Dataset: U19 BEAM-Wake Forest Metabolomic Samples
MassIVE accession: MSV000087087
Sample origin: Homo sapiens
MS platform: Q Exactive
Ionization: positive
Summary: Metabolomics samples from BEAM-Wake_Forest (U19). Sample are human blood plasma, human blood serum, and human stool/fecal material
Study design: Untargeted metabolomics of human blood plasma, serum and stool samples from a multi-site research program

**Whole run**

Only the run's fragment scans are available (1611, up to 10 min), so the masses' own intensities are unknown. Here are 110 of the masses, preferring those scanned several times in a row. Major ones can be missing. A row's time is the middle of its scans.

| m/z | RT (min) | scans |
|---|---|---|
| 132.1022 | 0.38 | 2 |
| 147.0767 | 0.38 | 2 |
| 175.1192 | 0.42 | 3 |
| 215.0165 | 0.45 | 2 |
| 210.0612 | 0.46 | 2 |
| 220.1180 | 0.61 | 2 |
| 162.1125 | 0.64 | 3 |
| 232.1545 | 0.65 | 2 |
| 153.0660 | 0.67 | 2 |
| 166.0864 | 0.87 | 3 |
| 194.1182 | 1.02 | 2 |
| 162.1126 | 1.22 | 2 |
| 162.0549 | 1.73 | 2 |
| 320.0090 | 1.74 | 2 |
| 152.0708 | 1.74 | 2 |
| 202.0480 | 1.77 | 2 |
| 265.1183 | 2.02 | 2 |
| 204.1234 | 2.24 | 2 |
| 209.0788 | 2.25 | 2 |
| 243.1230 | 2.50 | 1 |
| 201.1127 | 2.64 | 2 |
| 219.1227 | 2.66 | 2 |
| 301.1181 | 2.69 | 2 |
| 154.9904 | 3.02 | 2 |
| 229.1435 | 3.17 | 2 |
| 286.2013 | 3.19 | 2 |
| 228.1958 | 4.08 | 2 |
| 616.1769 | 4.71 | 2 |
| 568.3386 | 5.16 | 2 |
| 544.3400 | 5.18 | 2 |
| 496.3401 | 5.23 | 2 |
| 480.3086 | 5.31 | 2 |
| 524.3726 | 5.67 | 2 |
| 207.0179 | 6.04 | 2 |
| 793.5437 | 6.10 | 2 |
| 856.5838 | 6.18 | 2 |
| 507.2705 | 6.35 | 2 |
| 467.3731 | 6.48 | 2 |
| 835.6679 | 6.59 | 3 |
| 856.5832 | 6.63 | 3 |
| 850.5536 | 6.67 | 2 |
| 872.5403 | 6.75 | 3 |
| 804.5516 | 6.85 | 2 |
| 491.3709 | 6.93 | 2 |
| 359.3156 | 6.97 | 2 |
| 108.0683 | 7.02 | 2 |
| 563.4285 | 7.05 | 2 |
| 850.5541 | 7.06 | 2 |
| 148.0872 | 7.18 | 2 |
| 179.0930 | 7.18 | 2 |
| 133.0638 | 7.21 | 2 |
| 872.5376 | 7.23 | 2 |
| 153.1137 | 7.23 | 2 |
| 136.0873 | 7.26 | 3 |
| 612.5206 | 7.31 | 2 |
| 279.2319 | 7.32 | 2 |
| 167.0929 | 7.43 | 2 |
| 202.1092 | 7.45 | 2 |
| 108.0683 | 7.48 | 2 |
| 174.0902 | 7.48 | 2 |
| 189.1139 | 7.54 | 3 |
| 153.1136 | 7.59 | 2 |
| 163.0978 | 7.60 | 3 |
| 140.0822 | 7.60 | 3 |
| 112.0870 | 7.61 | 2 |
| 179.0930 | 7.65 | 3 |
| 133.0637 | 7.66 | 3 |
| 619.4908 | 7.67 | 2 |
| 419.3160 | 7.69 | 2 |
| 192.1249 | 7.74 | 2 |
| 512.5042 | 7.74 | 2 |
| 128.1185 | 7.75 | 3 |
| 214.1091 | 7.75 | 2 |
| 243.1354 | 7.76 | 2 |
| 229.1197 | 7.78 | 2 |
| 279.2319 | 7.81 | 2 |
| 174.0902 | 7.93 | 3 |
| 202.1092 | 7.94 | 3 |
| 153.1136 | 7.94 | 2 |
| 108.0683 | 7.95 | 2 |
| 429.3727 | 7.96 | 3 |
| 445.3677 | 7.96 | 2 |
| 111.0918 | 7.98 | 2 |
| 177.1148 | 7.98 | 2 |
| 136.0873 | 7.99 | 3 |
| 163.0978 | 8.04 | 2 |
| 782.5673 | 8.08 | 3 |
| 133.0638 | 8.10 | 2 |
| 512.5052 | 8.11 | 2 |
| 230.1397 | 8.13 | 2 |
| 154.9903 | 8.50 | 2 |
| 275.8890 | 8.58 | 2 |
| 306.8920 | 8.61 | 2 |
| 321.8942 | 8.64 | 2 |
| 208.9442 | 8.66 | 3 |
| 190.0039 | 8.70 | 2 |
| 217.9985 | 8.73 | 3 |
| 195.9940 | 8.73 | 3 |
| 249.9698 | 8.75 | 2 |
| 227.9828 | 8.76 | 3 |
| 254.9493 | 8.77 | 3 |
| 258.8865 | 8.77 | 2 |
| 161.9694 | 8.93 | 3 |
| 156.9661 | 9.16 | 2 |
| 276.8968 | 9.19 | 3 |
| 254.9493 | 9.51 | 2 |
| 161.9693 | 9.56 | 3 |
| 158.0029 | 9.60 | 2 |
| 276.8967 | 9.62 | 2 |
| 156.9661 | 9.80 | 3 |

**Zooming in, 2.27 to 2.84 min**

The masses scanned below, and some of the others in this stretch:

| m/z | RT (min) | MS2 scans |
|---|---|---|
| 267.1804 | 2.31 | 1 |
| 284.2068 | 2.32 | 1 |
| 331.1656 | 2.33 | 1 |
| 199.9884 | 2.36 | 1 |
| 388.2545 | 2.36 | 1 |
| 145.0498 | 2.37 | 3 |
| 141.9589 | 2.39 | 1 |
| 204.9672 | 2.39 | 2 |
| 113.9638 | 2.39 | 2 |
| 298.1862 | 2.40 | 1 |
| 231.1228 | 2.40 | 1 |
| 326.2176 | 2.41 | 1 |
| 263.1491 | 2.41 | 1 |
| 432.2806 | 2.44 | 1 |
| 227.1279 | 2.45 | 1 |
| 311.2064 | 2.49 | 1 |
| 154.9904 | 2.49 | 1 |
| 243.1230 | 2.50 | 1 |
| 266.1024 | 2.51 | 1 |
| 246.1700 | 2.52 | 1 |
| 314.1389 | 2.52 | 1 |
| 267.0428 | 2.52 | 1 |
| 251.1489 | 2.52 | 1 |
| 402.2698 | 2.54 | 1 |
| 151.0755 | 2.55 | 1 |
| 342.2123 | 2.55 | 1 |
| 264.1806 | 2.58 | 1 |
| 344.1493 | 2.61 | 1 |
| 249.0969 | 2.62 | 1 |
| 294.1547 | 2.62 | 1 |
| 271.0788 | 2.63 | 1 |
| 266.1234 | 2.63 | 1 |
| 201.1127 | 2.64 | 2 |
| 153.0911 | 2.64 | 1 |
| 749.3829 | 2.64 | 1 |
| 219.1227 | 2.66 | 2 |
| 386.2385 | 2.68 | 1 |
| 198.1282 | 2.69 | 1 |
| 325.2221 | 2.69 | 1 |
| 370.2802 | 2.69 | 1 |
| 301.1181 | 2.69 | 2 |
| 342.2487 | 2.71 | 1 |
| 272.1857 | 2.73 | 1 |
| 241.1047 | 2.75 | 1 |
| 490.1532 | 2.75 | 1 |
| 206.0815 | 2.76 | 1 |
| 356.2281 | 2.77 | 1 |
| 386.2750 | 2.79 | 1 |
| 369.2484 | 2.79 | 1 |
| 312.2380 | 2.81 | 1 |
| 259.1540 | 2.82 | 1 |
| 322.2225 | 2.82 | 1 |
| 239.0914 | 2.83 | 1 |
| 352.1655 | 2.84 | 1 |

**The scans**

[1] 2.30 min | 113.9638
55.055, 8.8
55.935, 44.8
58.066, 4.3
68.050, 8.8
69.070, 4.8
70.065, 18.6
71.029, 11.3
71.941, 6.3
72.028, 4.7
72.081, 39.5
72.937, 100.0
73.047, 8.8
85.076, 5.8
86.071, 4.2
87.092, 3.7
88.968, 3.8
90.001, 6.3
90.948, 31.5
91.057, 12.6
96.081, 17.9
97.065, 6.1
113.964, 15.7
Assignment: Likely iron adduct ion: FeC2H4NO+. This scan alone may not settle the call. (p = 0.95)

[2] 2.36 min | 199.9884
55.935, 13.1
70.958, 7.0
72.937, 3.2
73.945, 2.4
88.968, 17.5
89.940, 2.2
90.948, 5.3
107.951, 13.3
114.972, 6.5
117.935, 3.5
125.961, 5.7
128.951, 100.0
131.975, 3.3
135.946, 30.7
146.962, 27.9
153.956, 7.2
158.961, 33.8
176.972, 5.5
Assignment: Likely inorganic or metal-containing ion. (p = 0.80)

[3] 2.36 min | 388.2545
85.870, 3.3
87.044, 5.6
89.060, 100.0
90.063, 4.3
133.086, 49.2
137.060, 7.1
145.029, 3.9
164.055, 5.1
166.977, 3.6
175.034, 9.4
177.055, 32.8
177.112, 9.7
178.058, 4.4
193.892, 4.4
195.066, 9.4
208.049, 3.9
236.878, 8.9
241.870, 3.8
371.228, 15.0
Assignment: Likely Octaethylene glycol, OCCOCCOCCOCCOCCOCCOCCOCCO or a close isomer (C16H34O9, [M+NH4]+). (p = 0.89). Likely class: Organooxygen compounds.
Chance of each structure for C16H34O9 [M+NH4]+: Octaethylene glycol, OCCOCCOCCOCCOCCOCCOCCOCCO: 44% | none of these: 56%
Peaks: 371.228: C16H35O9+ loss of NH3 | 195.066: C10H11O4+ | 177.112: C8H17O4+ | 177.055: C10H9O3+ | 137.060: C8H9O2+ | 133.086: C6H13O3+ | 89.060: C4H9O2+ | 87.044: C4H7O2+

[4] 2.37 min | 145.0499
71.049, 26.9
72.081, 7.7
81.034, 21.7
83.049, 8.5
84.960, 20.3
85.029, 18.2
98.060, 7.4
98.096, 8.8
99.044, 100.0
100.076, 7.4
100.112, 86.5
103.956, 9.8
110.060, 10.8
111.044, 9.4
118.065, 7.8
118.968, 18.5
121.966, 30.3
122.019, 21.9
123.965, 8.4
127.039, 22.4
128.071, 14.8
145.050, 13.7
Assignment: Composition C6H9O4+; not identified further.

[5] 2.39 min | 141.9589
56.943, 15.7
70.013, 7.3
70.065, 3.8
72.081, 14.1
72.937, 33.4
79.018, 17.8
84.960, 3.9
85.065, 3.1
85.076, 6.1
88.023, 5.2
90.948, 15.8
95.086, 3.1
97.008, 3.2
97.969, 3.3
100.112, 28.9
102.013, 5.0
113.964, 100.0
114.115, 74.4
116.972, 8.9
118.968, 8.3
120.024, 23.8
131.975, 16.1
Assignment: Likely inorganic or metal-containing ion. (p = 0.80)

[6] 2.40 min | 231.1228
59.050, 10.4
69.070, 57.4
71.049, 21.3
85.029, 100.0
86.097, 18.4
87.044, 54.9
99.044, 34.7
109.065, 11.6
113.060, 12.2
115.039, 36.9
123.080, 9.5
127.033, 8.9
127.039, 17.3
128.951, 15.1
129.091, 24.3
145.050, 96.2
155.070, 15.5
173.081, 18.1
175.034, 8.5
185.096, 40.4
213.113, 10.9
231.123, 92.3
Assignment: Mass differences fit H2O to 213.113, C6H10O5 to 69.070. Fragments with one fitting formula: 173.081 C8H13O4+, 155.070 C8H11O3+, 145.050 C6H9O4+, 129.091 C7H13O2+, 127.039 C6H7O3+, 123.080 C8H11O+, 115.039 C5H7O3+, 113.060 C6H9O2+, 109.065 C7H9O+, 99.044 C5H7O2+, 87.044 C4H7O2+, 86.097 C5H12N+, 85.029 C4H5O2+, 71.049 C4H7O+, 69.070 C5H9+, 59.050 C3H7O+. Commonly read as 86.097 (leucine or isoleucine immonium), though other structures fit. Formula: undetermined. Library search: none.

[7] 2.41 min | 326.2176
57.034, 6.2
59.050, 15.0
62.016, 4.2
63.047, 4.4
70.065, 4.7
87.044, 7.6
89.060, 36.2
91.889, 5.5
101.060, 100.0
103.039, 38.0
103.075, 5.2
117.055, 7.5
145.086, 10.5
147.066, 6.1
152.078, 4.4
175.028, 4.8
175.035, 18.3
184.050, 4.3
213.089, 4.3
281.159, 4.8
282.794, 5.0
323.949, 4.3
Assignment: Ion C14H32NO7+, likely [M+NH4]+ of C14H28O7; structure open. (p = 0.84).
Chance of each structure for C14H28O7 [M+NH4]+: CCOC(=O)CCOCCOCCOCCOCCOC: 35% | CCOCCOCCOCCOCCOCC(=O)OCC (in silico): 5% | none of these: 60%
Peaks: 147.066: C6H11O4+ | 145.086: C7H13O3+ | 117.055: C5H9O3+ | 103.075: C5H11O2+ | 103.039: C4H7O3+ | 101.060: C5H9O2+ | 89.060: C4H9O2+ | 87.044: C4H7O2+ | 59.050: C3H7O+ | 57.034: C3H5O+

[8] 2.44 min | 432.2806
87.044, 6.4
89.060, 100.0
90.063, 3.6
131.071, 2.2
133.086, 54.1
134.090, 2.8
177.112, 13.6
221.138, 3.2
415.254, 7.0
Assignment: [M+NH4]+ of C18H38O10, probably Nonaethylene glycol, OCCOCCOCCOCCOCCOCCOCCOCCOCCO. (p = 0.88). Likely class: Organooxygen compounds.
Chance of each structure for C18H38O10 [M+NH4]+: Nonaethylene glycol, OCCOCCOCCOCCOCCOCCOCCOCCOCCO: 88% | none of these: 12%
Peaks: 415.254: C18H39O10+ loss of NH3 | 177.112: C8H17O4+ from *CCOCCOCCOCCO | 133.086: C6H13O3+ from *CCOCCOCCO | 89.060: C4H9O2+ from *CCOCCO | 87.044: C4H7O2+

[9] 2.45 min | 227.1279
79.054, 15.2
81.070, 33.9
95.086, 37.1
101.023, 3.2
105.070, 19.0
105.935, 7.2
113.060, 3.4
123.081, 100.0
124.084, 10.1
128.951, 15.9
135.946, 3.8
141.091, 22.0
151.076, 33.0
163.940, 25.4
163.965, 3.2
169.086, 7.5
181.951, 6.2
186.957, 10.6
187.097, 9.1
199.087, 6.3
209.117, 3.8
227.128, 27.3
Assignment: Ion C12H19O4+, likely [M+H]+ of C12H18O4; structure open. (p = 0.82).
Peaks: 227.128: C12H19O4+ precursor | 187.097: C9H15O4+ loss of C3H4 | 169.086: C9H13O3+ loss of C3H6O | 151.076: C9H11O2+ loss of C3H8O2 | 141.091: C8H13O2+ loss of C4H6O2 | 123.081: C8H11O+ | 105.070: C8H9+ | 95.086: C7H11+ | 81.070: C6H9+ | 79.054: C6H7+

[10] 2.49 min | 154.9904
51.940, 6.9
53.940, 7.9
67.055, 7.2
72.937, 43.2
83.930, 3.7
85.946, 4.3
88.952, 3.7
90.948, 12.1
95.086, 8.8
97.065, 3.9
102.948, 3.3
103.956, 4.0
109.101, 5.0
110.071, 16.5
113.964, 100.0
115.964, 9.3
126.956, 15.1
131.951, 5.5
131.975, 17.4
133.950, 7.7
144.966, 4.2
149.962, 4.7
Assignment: Likely inorganic or metal-containing ion. (p = 0.80)

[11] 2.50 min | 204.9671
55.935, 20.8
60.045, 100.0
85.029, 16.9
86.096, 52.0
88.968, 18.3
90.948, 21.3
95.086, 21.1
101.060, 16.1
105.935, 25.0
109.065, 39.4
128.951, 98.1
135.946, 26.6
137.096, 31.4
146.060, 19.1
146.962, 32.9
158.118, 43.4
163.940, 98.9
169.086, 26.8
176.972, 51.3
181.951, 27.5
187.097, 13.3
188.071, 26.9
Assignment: Likely iron adduct ion: FeC4H7NO5+. (p = 0.93)

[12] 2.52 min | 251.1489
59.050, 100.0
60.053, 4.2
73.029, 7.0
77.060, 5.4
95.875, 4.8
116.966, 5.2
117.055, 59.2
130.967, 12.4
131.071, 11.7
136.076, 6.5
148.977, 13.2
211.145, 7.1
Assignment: Ion C11H23O6+, likely [M+H]+ of C11H22O6; structure open. (p = 0.76).
Peaks: 131.071: C6H11O3+ | 117.055: C5H9O3+ | 77.060: C3H9O2+ | 73.029: C3H5O2+ | 59.050: C3H7O+

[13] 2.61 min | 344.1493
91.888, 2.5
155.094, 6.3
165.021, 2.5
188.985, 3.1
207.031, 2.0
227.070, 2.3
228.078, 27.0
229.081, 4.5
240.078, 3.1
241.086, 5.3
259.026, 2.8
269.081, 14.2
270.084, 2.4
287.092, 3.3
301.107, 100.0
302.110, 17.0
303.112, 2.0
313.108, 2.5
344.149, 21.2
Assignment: Composition C19H22NO5+; not identified further. (p = 0.94).
Peaks: 344.149: C19H22NO5+ precursor | 301.107: C17H17O5+ loss of C2H5N | 269.081: C16H13O4+ loss of C3H9NO | 241.086: C15H13O3+ | 228.078: C14H12O3+•

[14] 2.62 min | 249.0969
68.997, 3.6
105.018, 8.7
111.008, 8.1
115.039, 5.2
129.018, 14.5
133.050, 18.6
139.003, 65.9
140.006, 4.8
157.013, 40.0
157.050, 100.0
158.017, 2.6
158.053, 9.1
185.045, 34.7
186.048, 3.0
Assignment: Ion C10H17O7+, likely [M+H]+ of C10H16O7; structure open. (p = 1.00). Likely class: Carboxylic acids and derivatives.
Peaks: 185.045: C8H9O5+ | 157.050: C7H9O4+ loss of C3H8O3 | 133.050: C5H9O4+ | 129.018: C5H5O4+ | 115.039: C5H7O3+ | 111.008: C5H3O3+ | 105.018: C3H5O4+

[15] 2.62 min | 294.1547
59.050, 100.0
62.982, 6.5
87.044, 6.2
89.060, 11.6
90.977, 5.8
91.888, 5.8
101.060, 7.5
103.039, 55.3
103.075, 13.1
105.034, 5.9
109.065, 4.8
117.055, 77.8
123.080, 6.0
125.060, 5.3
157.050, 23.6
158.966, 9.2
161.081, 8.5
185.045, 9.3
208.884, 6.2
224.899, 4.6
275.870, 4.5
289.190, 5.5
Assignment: Ion C12H24NO7+, likely [M+NH4]+ of C12H20O7; structure open. (p = 0.92).
Chance of each structure for C12H20O7 [M+NH4]+: 1,4,7,10,13-pentaoxacycloheptadecane-14,17-dione, O=C1CCC(=O)OCCOCCOCCOCCO1: 7% | CC1COCCOCC(C)OC(=O)COCC(=O)O1: 6% | none of these: 87%
Peaks: 161.081: C7H13O4+ | 157.050: C7H9O4+ | 125.060: C7H9O2+ | 123.080: C8H11O+ | 117.055: C5H9O3+ | 109.065: C7H9O+ | 105.034: C7H5O+ | 103.075: C5H11O2+ | 103.039: C4H7O3+ | 101.060: C5H9O2+ | 89.060: C4H9O2+ | 87.044: C4H7O2+ | 59.050: C3H7O+

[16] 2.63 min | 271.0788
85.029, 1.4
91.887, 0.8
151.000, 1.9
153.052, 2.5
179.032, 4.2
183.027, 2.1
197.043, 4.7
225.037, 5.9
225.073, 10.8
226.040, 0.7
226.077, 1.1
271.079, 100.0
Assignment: Elutes with scan 14, and the two masses fit one molecule, C10H16O7, as [M+H]+ there and [M+Na]+ here. So this ion is probably C10H16NaO7+.
Chance of each structure for C10H16O7 [M+Na]+: CCOC(=O)CC(O)(CC(=O)OCC)C(=O)O: 40% | 5-ethoxy-3-ethoxycarbonyl-3-hydroxy-5-oxopentanoic acid, CCOC(=O)CC(O)(CC(=O)O)C(=O)OCC: 18% | none of these: 42%
Peaks: 271.079: C10H16NaO7+ precursor | 225.073: C9H14NaO5+ loss of CH2O2 | 225.037: C8H10NaO6+ loss of C2H6O | 197.043: C7H10NaO5+ loss of C3H6O2 | 183.027: C6H8NaO5+ loss of C4H8O2 | 179.032: C7H8NaO4+ loss of C3H8O3 | 153.052: C6H10NaO3+ | 151.000: C5H4NaO4+ | 85.029: C4H5O2+

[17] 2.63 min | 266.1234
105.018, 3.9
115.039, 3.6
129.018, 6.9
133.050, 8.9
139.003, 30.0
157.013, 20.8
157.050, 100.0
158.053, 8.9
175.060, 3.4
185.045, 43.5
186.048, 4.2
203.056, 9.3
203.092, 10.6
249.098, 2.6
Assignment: Appears at about the same time as scan 14, and together they fit one molecule, C10H16O7, as [M+H]+ there and [M+NH4]+ here. So this ion is probably C10H20NO7+.
Chance of each structure for C10H16O7 [M+NH4]+: CCOC(=O)CC(O)(CC(=O)OCC)C(=O)O: 24% | 5-ethoxy-3-ethoxycarbonyl-3-hydroxy-5-oxopentanoic acid, CCOC(=O)CC(O)(CC(=O)O)C(=O)OCC: 18% | 2-ethoxy-3-(2-ethoxy-2-oxoethyl)butanedioic acid, CCOC(=O)CC(C(=O)O)C(OCC)C(=O)O: 4% | 2-ethoxy-2-(2-ethoxy-2-oxoethyl)butanedioic acid, CCOC(=O)CC(CC(=O)O)(OCC)C(=O)O: 3% | none of these: 51%
Peaks: 203.092: C9H15O5+ loss of CH5NO2 | 203.056: C8H11O6+ | 185.045: C8H9O5+ | 157.050: C7H9O4+ | 133.050: C5H9O4+ | 129.018: C5H5O4+

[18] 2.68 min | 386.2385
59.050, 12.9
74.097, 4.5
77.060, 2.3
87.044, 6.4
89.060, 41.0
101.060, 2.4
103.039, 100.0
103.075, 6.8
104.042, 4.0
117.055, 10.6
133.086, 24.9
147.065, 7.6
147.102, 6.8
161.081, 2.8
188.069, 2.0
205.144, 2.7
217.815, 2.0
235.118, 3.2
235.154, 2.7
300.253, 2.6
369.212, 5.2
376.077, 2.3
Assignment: Ion C16H36NO9+, likely [M+NH4]+ of C16H32O9; structure open. (p = 0.99). Likely class: Carboxylic acids and derivatives.
Chance of each structure for C16H32O9 [M+NH4]+: COCCOCCOCCOCCOCCOCCOCC(=O)OC: 50% | COCCOCCOCCOCCOCCOCCOCCC(=O)O: 8% | none of these: 42%
Peaks: 369.212: C16H33O9+ loss of NH3 | 147.102: C7H15O3+ | 147.065: C6H11O4+ | 133.086: C6H13O3+ | 117.055: C5H9O3+ | 103.075: C5H11O2+ | 103.039: C4H7O3+ | 89.060: C4H9O2+ | 87.044: C4H7O2+ | 59.050: C3H7O+

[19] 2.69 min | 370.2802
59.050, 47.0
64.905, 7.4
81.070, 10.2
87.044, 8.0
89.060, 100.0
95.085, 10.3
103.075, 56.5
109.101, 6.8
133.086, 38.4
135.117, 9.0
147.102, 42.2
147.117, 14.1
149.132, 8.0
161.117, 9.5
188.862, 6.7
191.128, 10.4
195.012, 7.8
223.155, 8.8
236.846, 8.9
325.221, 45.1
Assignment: Ion formula probably C17H40NO7+. (p = 0.64).
Chance of each structure for C17H36O7 [M+NH4]+: CCCCOCCOCCOCCOCCOCCOCCOC: 18% | COCCOCCOCCOCCOCCOCCOC(C)(C)C: 3% | none of these: 79%
Peaks: 223.155: C10H23O5+ | 191.128: C9H19O4+ | 161.117: C8H17O3+ | 149.132: C11H17+ | 147.117: C11H15+ | 147.102: C7H15O3+ | 135.117: C10H15+ | 133.086: C6H13O3+ | 109.101: C8H13+ | 103.075: C5H11O2+ | 95.085: C7H11+ | 89.060: C4H9O2+ | 87.044: C4H7O2+ | 81.070: C6H9+ | 59.050: C3H7O+

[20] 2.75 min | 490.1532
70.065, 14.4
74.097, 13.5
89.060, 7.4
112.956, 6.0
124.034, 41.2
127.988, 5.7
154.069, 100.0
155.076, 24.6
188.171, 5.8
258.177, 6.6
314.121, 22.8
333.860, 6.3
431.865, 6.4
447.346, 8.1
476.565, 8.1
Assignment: Ion C24H28NO8S+, likely [M+H]+ of C24H27NO8S; structure open. (p = 0.73). Likely class: Organooxygen compounds.
Chance of each structure for C24H27NO8S [M+H]+: 4-Hydroxy duloxetine glucuronide, CNCCC(Oc1ccc(OC2OC(C(=O)O)C(O)C(O)C2O)c2ccccc12)c1cccs1: 39% | CNCCC(Oc1cccc2c(OC3OC(C(=O)O)C(O)C(O)C3O)cccc12)c1cccs1: 10% | CNCCC(Oc1cccc2cc(OC3OC(C(=O)O)C(O)C(O)C3O)ccc12)c1cccs1: 8% | none of these: 43%
Peaks: 314.121: C18H20NO2S+ | 154.069: C8H12NS+ | 124.034: C7H8S+• | 89.060: C4H9O2+ | 74.097: C4H12N+ | 70.065: C4H8N+

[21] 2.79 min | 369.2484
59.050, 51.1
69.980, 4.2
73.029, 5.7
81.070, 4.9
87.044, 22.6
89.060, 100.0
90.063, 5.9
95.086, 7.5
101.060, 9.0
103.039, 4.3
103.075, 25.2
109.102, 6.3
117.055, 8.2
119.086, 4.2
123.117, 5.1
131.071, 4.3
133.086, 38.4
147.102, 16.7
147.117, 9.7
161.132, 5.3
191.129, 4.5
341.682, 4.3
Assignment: Ion C17H37O8+, likely [M+H]+ of C17H36O8; structure open. (p = 0.95). Likely class: Organooxygen compounds.
Peaks: 161.132: C12H17+ | 147.117: C11H15+ | 147.102: C7H15O3+ | 133.086: C6H13O3+ | 131.071: C6H11O3+ | 123.117: C9H15+ | 119.086: C9H11+ | 117.055: C5H9O3+ | 109.102: C8H13+ | 103.075: C5H11O2+ | 103.039: C4H7O3+ | 101.060: C5H9O2+ | 95.086: C7H11+ | 89.060: C4H9O2+ | 87.044: C4H7O2+ | 81.070: C6H9+ | 73.029: C3H5O2+ | 59.050: C3H7O+

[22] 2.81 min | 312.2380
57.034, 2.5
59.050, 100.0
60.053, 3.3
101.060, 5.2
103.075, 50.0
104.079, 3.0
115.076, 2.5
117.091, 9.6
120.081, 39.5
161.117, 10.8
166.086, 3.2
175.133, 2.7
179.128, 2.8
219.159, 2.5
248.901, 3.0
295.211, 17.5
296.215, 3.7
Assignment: Composition C14H34NO6+; not identified further. (p = 1.00). Likely class: Organooxygen compounds.
Peaks: 295.211: C14H31O6+ loss of NH3 | 161.117: C8H17O3+ | 117.091: C6H13O2+ | 103.075: C5H11O2+ | 101.060: C5H9O2+ | 59.050: C3H7O+

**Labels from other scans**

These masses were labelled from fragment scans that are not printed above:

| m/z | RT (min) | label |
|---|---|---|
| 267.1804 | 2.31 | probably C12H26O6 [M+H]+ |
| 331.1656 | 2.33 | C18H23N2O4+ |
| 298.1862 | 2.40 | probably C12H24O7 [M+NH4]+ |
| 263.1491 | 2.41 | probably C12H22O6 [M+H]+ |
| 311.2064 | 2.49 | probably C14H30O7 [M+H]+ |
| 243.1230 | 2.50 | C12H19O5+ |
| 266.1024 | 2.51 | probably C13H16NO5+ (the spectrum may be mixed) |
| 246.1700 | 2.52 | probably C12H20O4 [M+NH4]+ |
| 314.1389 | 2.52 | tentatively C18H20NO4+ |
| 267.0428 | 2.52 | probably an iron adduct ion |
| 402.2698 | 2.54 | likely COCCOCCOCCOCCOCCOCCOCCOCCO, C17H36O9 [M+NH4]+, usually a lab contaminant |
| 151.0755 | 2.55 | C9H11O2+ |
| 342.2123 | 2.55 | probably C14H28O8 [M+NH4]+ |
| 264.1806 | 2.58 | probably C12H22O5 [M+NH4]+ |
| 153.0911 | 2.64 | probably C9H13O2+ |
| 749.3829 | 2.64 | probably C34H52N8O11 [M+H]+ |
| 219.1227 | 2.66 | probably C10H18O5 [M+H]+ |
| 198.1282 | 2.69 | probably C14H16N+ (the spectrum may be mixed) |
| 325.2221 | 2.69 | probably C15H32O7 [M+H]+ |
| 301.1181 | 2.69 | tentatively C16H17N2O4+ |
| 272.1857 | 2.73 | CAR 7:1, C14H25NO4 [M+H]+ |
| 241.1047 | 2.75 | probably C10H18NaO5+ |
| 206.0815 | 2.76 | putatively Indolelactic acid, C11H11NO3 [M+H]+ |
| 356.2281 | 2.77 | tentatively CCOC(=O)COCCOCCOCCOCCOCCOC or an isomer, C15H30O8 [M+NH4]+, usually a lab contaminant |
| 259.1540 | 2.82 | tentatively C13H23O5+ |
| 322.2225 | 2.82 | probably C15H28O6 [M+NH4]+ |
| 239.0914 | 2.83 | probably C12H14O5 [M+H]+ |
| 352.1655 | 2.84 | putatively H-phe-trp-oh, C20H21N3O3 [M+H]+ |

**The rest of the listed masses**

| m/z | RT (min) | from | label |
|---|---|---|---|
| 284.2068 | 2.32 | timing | probably [M+NH4]+ of the molecule that gives 267.1804 (C12H26O6) |
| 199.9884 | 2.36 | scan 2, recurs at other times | probably an inorganic or metal-containing ion (perhaps background, or a peak's tail) |
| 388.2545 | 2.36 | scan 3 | likely Octaethylene glycol or an isomer, C16H34O9 [M+NH4]+, usually a lab contaminant |
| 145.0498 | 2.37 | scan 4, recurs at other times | probably C6H9O4+ (perhaps background, or a peak's tail) |
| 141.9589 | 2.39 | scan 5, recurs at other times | probably an inorganic or metal-containing ion (perhaps background, or a peak's tail) |
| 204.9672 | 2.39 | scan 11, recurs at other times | probably an iron adduct ion (perhaps background, or a peak's tail) |
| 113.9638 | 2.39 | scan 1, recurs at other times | probably an iron adduct ion (perhaps background, or a peak's tail) |
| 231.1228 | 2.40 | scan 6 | unlabelled |
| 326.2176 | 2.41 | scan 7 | probably C14H28O7 [M+NH4]+ |
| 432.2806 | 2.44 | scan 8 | likely Nonaethylene glycol, C18H38O10 [M+NH4]+, usually a lab contaminant |
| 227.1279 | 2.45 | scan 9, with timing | probably [M+H-2H2O]+ of the molecule that gives 263.1491 (C12H22O6) |
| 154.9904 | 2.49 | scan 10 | probably an inorganic or metal-containing ion |
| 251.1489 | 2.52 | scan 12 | probably C11H22O6 [M+H]+ |
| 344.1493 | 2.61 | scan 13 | C19H22NO5+ |
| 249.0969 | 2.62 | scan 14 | probably C10H16O7 [M+H]+ |
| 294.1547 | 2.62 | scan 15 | probably C12H20O7 [M+NH4]+ |
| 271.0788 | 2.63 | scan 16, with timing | probably [M+Na]+ of the molecule that gives 249.0969 (C10H16O7) |
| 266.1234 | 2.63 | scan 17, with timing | probably [M+NH4]+ of the molecule that gives 249.0969 (C10H16O7) |
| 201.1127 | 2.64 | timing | probably [M+H-H2O]+ of the molecule that gives 219.1227 (C10H18O5) |
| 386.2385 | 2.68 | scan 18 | probably C16H32O9 [M+NH4]+ |
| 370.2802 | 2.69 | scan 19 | tentatively C17H40NO7+ |
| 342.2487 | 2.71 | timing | probably [M+NH4]+ of the molecule that gives 325.2221 (C15H32O7) |
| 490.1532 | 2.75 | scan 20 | probably C24H27NO8S [M+H]+ |
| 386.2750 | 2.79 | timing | probably [M+NH4]+ of the molecule that gives 369.2484 (C17H36O8) |
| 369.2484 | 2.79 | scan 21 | probably C17H36O8 [M+H]+ |
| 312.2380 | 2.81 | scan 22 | C14H34NO6+, in a PEG-type series, so probably a contaminant |

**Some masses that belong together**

- At 2.31 min, 2 masses probably come from one molecule, C12H26O6: 267.1804 [M+H]+ and 284.2068 [M+NH4]+.
- At 2.41 min, 2 masses probably come from one molecule, C12H22O6: 263.1491 [M+H]+ and 227.1279 [M+H-2H2O]+.
- At 2.62 min, 3 masses probably come from one molecule, C10H16O7: 249.0969 [M+H]+, 271.0788 [M+Na]+ and 266.1234 [M+NH4]+.
- At 2.66 min, 2 masses probably come from one molecule, C10H18O5: 219.1227 [M+H]+ and 201.1127 [M+H-H2O]+.
- At 2.69 min, 2 masses probably come from one molecule, C15H32O7: 325.2221 [M+H]+ and 342.2487 [M+NH4]+.
- At 2.79 min, 2 masses probably come from one molecule, C17H36O8: 369.2484 [M+H]+ and 386.2750 [M+NH4]+.